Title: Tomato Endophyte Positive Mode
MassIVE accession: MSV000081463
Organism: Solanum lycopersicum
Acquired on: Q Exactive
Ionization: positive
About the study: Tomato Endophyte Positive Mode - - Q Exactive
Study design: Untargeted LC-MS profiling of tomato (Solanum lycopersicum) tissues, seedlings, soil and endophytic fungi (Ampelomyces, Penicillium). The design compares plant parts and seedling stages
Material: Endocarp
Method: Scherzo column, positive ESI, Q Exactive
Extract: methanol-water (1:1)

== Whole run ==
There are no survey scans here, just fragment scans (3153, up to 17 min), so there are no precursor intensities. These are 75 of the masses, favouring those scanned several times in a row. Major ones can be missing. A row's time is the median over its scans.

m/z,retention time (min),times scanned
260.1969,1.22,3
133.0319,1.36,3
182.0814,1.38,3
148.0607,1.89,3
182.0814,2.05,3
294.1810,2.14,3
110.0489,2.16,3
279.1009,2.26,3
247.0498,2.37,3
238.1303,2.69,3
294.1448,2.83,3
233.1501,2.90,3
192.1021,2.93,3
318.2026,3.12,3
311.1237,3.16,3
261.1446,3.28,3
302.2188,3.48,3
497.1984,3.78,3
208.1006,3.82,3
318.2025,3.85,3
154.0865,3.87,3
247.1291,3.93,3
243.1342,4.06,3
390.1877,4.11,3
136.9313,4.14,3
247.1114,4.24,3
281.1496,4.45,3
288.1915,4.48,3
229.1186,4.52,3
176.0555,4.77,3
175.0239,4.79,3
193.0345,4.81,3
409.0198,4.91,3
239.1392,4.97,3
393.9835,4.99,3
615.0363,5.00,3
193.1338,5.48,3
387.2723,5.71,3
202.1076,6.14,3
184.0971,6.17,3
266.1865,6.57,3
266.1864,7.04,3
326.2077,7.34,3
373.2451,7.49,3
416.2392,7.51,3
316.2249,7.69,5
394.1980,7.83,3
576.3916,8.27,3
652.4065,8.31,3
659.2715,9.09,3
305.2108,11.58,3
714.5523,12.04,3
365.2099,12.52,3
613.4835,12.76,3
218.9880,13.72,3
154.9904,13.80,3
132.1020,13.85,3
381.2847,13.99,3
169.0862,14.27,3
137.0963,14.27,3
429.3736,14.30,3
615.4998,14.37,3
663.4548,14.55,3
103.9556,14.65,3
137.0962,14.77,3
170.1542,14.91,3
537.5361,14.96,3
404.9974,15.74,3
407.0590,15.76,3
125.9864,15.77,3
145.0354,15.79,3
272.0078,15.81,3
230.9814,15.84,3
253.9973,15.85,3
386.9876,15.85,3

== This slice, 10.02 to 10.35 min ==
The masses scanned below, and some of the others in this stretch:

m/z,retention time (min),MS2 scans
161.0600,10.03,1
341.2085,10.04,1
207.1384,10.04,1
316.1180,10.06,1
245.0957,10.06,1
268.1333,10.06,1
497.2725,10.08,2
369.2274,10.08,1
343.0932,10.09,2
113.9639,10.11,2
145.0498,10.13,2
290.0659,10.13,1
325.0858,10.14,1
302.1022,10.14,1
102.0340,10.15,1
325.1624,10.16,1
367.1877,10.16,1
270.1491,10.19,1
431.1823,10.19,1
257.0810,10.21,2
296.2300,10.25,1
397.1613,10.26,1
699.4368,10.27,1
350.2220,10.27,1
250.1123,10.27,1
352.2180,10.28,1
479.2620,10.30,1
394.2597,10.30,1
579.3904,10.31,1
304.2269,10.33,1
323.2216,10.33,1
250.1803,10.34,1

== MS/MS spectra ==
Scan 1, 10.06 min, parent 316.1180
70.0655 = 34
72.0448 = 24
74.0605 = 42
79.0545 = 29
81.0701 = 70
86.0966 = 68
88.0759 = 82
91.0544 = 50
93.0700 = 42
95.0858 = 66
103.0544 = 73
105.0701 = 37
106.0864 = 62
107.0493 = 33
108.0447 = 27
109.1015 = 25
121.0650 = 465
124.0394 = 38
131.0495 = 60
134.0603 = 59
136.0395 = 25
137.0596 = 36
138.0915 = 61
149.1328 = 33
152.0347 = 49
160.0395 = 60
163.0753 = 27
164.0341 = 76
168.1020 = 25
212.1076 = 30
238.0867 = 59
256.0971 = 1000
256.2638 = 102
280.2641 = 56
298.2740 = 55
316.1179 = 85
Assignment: Best ion formula, uncertain: C17H18NO5+.
Assigned peaks:
  74.0605 = C3H8NO+
  81.0701 = C6H9+
  86.0966 = C5H12N+
  88.0759 = C4H10NO+
  91.0544 = C7H7+
  93.0700 = C7H9+
  95.0858 = C7H11+
  103.0544 = C8H7+
  121.0650 = C8H9O+ (loss of C9H9NO4)
  131.0495 = C9H7O+ (loss of C8H11NO4)
  134.0603 = C8H8NO+ (loss of C9H10O4)
  138.0915 = C8H12NO+ (loss of C9H6O4)
  152.0347 = C7H6NO3+ (loss of C10H12O2)
  160.0395 = C9H6NO2+ (loss of C8H12O3)
  164.0341 = C8H6NO3+ (loss of C9H12O2)
  238.0867 = C15H12NO2+ (loss of C2H6O3)
  256.0971 = C15H14NO3+ (loss of C2H4O2)
  316.1179 = precursor

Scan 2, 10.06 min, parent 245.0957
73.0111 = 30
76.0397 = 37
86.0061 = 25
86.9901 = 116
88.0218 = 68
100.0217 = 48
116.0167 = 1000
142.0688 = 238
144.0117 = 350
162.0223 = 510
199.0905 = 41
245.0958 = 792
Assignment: C10H17N2O3S+; most likely C10H16N2O3S as [M+H]+. No structure assigned. Class: Carboxylic acids and derivatives.
Assigned peaks:
  86.9901 = C3H3OS+ (loss of C7H14N2O2)
  88.0218 = C3H6NS+ (loss of C7H11NO3)
  100.0217 = C4H6NS+ (loss of C6H11NO3)
  116.0167 = C4H6NOS+ (loss of C6H11NO2)
  142.0688 = C7H12NS+ (loss of C3H5NO3)
  144.0117 = C5H6NO2S+ (loss of C5H11NO)
  162.0223 = C5H8NO3S+ (loss of C5H9N)
  199.0905 = C9H15N2OS+ (loss of CH2O2)
  245.0958 = precursor

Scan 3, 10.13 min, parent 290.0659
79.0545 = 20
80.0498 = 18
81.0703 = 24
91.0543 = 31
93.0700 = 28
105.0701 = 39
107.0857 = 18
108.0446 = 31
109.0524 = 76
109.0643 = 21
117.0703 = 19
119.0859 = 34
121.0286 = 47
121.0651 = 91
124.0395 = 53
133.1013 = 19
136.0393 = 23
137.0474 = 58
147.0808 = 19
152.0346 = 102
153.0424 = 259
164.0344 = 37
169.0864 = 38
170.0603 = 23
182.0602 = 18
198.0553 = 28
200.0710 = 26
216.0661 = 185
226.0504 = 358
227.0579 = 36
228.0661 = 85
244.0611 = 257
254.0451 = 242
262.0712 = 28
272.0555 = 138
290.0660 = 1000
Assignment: C14H12NO6+; most likely C14H11NO6 as [M+H]+. No structure assigned.
Assigned peaks:
  79.0545 = C6H7+
  80.0498 = C5H6N+
  91.0543 = C7H7+ (loss of C7H5NO6)
  105.0701 = C8H9+ (loss of C6H3NO6)
  108.0446 = C6H6NO+ (loss of C8H6O5)
  109.0524 = C6H7NO+•
  117.0703 = C9H9+ (loss of C5H3NO6)
  121.0286 = C7H5O2+ (loss of C7H7NO4)
  121.0651 = C8H9O+ (loss of C6H3NO5)
  124.0395 = C6H6NO2+ (loss of C8H6O4)
  136.0393 = C7H6NO2+ (loss of C7H6O4)
  137.0474 = C7H7NO2+•
  152.0346 = C7H6NO3+ (loss of C7H6O3)
  153.0424 = C7H7NO3+•
  164.0344 = C8H6NO3+ (loss of C6H6O3)
  170.0603 = C11H8NO+ (loss of C3H4O5)
  182.0602 = C12H8NO+ (loss of C2H4O5)
  198.0553 = C12H8NO2+ (loss of C2H4O4)
  200.0710 = C12H10NO2+ (loss of C2H2O4)
  216.0661 = C12H10NO3+ (loss of C2H2O3)
  226.0504 = C13H8NO3+ (loss of CH2O2 + H2O)
  228.0661 = C13H10NO3+ (loss of CH2O3)
  244.0611 = C13H10NO4+ (loss of CH2O2)
  254.0451 = C14H8NO4+ (loss of 2 H2O)
  262.0712 = C13H12NO5+ (loss of CO)
  272.0555 = C14H10NO5+ (loss of H2O)
  290.0660 = precursor
Ranked candidates for C14H11NO6 [M+H]+:
  3-(5-carboxy-2-hydroxyanilino)-4-hydroxybenzoic acid, O=C(O)c1ccc(O)c(Nc2cc(C(=O)O)ccc2O)c1 0.36
  not listed 0.64

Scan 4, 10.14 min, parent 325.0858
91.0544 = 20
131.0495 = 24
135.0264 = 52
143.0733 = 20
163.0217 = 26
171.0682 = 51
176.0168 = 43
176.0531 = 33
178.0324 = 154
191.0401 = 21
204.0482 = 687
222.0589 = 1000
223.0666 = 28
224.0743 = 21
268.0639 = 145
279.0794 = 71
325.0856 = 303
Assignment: Ion formula C14H17N2O5S+; adduct and structure open. Class: Carboxylic acids and derivatives.
Assigned peaks:
  135.0264 = C8H7S+ (loss of C6H10N2O5)
  176.0168 = C9H6NOS+ (loss of C5H11NO4)
  178.0324 = C9H8NOS+ (loss of C5H9NO4)
  204.0482 = C11H10NOS+ (loss of C3H7NO4)
  222.0589 = C11H12NO2S+ (loss of C3H5NO3)
  268.0639 = C12H14NO4S+ (loss of C2H3NO)
  279.0794 = C13H15N2O3S+ (loss of CH2O2)
  325.0856 = precursor

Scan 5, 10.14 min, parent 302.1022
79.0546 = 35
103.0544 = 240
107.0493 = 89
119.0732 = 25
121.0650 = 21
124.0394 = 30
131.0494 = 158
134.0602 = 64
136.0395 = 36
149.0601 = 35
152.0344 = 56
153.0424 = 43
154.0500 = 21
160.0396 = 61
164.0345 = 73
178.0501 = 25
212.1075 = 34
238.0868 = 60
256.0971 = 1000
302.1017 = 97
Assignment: C16H16NO5+; most likely C16H15NO5 as [M+H]+. No structure assigned. Class: Carboxylic acids and derivatives.
Assigned peaks:
  103.0544 = C8H7+ (loss of C8H9NO5)
  107.0493 = C7H7O+ (loss of C9H9NO4)
  131.0494 = C9H7O+ (loss of C7H9NO4)
  134.0602 = C8H8NO+ (loss of C8H8O4)
  152.0344 = C7H6NO3+ (loss of C9H10O2)
  160.0396 = C9H6NO2+ (loss of C7H10O3)
  164.0345 = C8H6NO3+ (loss of C8H10O2)
  238.0868 = C15H12NO2+ (loss of CH2O2 + H2O)
  256.0971 = C15H14NO3+ (loss of CH2O2)
  302.1017 = precursor
Ranked candidates for C16H15NO5 [M+H]+:
  O=C(O)c1ccc(O)c(NC(Cc2ccccc2)C(=O)O)c1 0.14
  not listed 0.86

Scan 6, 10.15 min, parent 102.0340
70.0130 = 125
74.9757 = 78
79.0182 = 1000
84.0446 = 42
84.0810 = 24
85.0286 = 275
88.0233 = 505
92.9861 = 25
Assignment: Not annotated.

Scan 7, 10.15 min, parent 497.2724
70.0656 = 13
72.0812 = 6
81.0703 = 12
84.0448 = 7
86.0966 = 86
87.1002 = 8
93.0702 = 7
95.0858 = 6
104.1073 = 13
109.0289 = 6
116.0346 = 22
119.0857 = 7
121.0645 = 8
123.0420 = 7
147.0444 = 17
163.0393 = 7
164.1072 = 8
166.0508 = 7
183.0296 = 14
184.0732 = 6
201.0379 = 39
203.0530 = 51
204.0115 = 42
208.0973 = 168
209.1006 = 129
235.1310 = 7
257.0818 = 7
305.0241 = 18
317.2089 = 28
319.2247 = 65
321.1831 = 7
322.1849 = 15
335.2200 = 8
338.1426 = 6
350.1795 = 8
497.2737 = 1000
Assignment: Mass differences fit C6H12O6 to 317.2089. By mass alone: 116.0346 C4H6NO3+, 104.1073 C5H14NO+, 86.0966 C5H12N+, 81.0703 C6H9+, 70.0656 C4H8N+.

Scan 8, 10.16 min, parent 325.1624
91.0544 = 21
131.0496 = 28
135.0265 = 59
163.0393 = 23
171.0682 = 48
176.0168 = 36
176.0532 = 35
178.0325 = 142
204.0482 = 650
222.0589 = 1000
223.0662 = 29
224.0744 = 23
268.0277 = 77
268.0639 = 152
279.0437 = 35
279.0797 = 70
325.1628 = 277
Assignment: Best ion formula, uncertain: C15H26NaO6+. This spectrum alone may not be enough to confirm it. Much of the strong signal is not assigned to this ion.

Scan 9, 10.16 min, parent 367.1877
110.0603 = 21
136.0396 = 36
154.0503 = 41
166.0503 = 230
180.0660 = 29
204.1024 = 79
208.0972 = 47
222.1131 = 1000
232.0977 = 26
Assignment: Tentative formulas, best first: C18H27N2O6+, score 0.34.

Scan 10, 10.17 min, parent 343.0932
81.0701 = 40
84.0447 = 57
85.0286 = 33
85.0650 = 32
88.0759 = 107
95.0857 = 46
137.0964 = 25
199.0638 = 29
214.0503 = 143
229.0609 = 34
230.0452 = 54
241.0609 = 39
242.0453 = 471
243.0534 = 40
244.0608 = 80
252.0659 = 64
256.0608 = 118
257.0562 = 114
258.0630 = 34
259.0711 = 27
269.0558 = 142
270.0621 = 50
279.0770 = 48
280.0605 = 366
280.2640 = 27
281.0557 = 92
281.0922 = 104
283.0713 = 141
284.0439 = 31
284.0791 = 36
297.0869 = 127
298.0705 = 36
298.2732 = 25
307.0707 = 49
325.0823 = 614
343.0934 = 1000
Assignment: C17H15N2O6+; most likely C17H14N2O6 as [M+H]+. No structure assigned.
Assigned peaks:
  81.0701 = C6H9+
  84.0447 = C4H6NO+
  85.0286 = C4H5O2+
  85.0650 = C5H9O+
  214.0503 = C12H8NO3+ (loss of C5H7NO3)
  229.0609 = C12H9N2O3+ (loss of C5H6O3)
  230.0452 = C12H8NO4+ (loss of C5H7NO2)
  241.0609 = C13H9N2O3+ (loss of C4H6O3)
  242.0453 = C13H8NO4+ (loss of C4H7NO2)
  244.0608 = C13H10NO4+ (loss of C4H5NO2)
  252.0659 = C15H10NO3+ (loss of C2H5NO3)
  256.0608 = C14H10NO4+ (loss of C3H5NO2)
  257.0562 = C13H9N2O4+ (loss of C4H6O2)
  259.0711 = C13H11N2O4+ (loss of C4H4O2)
  269.0558 = C14H9N2O4+ (loss of C3H6O2)
  279.0770 = C16H11N2O3+ (loss of CH2O2 + H2O)
  280.0605 = C16H10NO4+ (loss of CH5NO2)
  281.0557 = C15H9N2O4+ (loss of C2H6O2)
  281.0922 = C16H13N2O3+ (loss of CH2O3)
  283.0713 = C15H11N2O4+ (loss of C2H4O2)
  297.0869 = C16H13N2O4+ (loss of CH2O2)
  298.0705 = C16H12NO5+ (loss of CH3NO)
  307.0707 = C17H11N2O4+ (loss of 2 H2O)
  325.0823 = C17H13N2O5+ (loss of H2O)
  343.0934 = precursor

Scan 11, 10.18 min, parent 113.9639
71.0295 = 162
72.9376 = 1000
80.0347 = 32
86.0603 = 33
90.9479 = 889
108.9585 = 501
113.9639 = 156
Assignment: Reads as iron adduct ion (FeC2H4NO+).

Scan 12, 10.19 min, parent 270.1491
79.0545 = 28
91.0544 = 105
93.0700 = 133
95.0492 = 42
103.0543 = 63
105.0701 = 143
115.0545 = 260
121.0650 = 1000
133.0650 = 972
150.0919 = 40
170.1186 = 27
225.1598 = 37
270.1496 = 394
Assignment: Ion formula C17H20NO2+; adduct and structure open.
Assigned peaks:
  91.0544 = C7H7+ (loss of C10H13NO2)
  93.0700 = C7H9+ (loss of C10H11NO2)
  95.0492 = C6H7O+ (loss of C11H13NO)
  103.0543 = C8H7+ (loss of C9H13NO2)
  105.0701 = C8H9+ (loss of C9H11NO2)
  115.0545 = C9H7+ (loss of C8H13NO2)
  121.0650 = C8H9O+ (loss of C9H11NO)
  133.0650 = C9H9O+ (loss of C8H11NO)
  150.0919 = C9H12NO+ (loss of C8H8O)
  270.1496 = precursor

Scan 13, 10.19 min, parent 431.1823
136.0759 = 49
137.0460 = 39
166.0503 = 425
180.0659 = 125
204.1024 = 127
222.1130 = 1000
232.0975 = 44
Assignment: Tentative formulas, best first: C22H27N2O7+, score 0.64. If right, neutral C22H26N2O7, [M+H]+. Assuming C22H27N2O7+: peaks explained: 232.0975 C13H14NO3+, 222.1130 C12H16NO3+, 204.1024 C12H14NO2+, 180.0659 C9H10NO3+, 166.0503 C8H8NO3+, 136.0759 C8H10NO+.

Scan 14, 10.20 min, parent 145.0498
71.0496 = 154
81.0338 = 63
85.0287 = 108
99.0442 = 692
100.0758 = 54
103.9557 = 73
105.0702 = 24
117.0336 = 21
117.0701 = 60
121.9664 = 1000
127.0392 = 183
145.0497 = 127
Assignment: Ion formula C6H9O4+; adduct and structure open.
Assigned peaks:
  71.0496 = C4H7O+ (loss of C2H2O3)
  81.0338 = C5H5O+ (loss of CH2O2 + H2O)
  85.0287 = C4H5O2+ (loss of C2H4O2)
  99.0442 = C5H7O2+ (loss of CH2O2)
  127.0392 = C6H7O3+ (loss of H2O)
  145.0497 = precursor

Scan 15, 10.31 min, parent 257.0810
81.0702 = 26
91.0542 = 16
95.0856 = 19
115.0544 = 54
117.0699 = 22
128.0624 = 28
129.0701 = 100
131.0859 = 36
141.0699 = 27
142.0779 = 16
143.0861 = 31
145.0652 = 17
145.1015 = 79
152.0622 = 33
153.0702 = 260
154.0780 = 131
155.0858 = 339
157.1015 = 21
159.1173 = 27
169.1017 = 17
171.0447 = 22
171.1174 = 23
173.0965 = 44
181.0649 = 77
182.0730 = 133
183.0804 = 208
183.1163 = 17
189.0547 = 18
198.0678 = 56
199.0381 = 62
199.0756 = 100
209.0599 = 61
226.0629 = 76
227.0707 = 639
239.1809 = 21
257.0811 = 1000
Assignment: Ion formula C15H13O4+; adduct and structure open.
Assigned peaks:
  115.0544 = C9H7+ (loss of C6H6O4)
  129.0701 = C10H9+ (loss of C5H4O4)
  141.0699 = C11H9+ (loss of C4H4O4)
  143.0861 = C11H11+ (loss of C4H2O4)
  153.0702 = C12H9+ (loss of C3H4O4)
  154.0780 = C12H10+•
  155.0858 = C12H11+ (loss of C3H2O4)
  173.0965 = C12H13O+ (loss of C3O3)
  181.0649 = C13H9O+ (loss of C2H4O3)
  182.0730 = C13H10O+•
  183.0804 = C13H11O+ (loss of C2H2O3)
  199.0756 = C13H11O2+ (loss of C2H2O2)
  209.0599 = C14H9O2+ (loss of CH4O2)
  226.0629 = C14H10O3+•
  227.0707 = C14H11O3+ (loss of CH2O)
  257.0811 = precursor

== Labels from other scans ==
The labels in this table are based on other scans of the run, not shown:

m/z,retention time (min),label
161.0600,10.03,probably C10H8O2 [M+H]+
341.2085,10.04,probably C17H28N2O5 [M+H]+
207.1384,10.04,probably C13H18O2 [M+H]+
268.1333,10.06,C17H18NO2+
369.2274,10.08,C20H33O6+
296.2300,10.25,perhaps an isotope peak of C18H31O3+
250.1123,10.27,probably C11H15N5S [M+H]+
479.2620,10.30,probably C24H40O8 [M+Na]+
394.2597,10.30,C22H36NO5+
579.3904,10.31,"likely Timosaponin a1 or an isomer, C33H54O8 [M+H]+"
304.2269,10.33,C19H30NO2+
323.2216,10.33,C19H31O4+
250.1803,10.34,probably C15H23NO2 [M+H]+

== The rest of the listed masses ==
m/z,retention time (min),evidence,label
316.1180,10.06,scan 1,tentatively C17H18NO5+
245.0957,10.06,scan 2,probably C10H16N2O3S [M+H]+
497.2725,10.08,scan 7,not assigned
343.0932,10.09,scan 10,probably C17H14N2O6 [M+H]+
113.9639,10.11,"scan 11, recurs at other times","probably an iron adduct ion (perhaps background, or a peak's tail)"
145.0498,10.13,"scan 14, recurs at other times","C6H9O4+ (perhaps background, or a peak's tail)"
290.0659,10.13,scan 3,probably C14H11NO6 [M+H]+
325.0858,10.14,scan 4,C14H17N2O5S+
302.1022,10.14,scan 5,probably C16H15NO5 [M+H]+
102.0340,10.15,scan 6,not assigned
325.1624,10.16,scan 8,tentatively C15H26NaO6+ (the spectrum may be mixed)
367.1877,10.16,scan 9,not assigned
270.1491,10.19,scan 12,C17H20NO2+
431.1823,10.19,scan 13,not assigned
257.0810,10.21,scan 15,C15H13O4+
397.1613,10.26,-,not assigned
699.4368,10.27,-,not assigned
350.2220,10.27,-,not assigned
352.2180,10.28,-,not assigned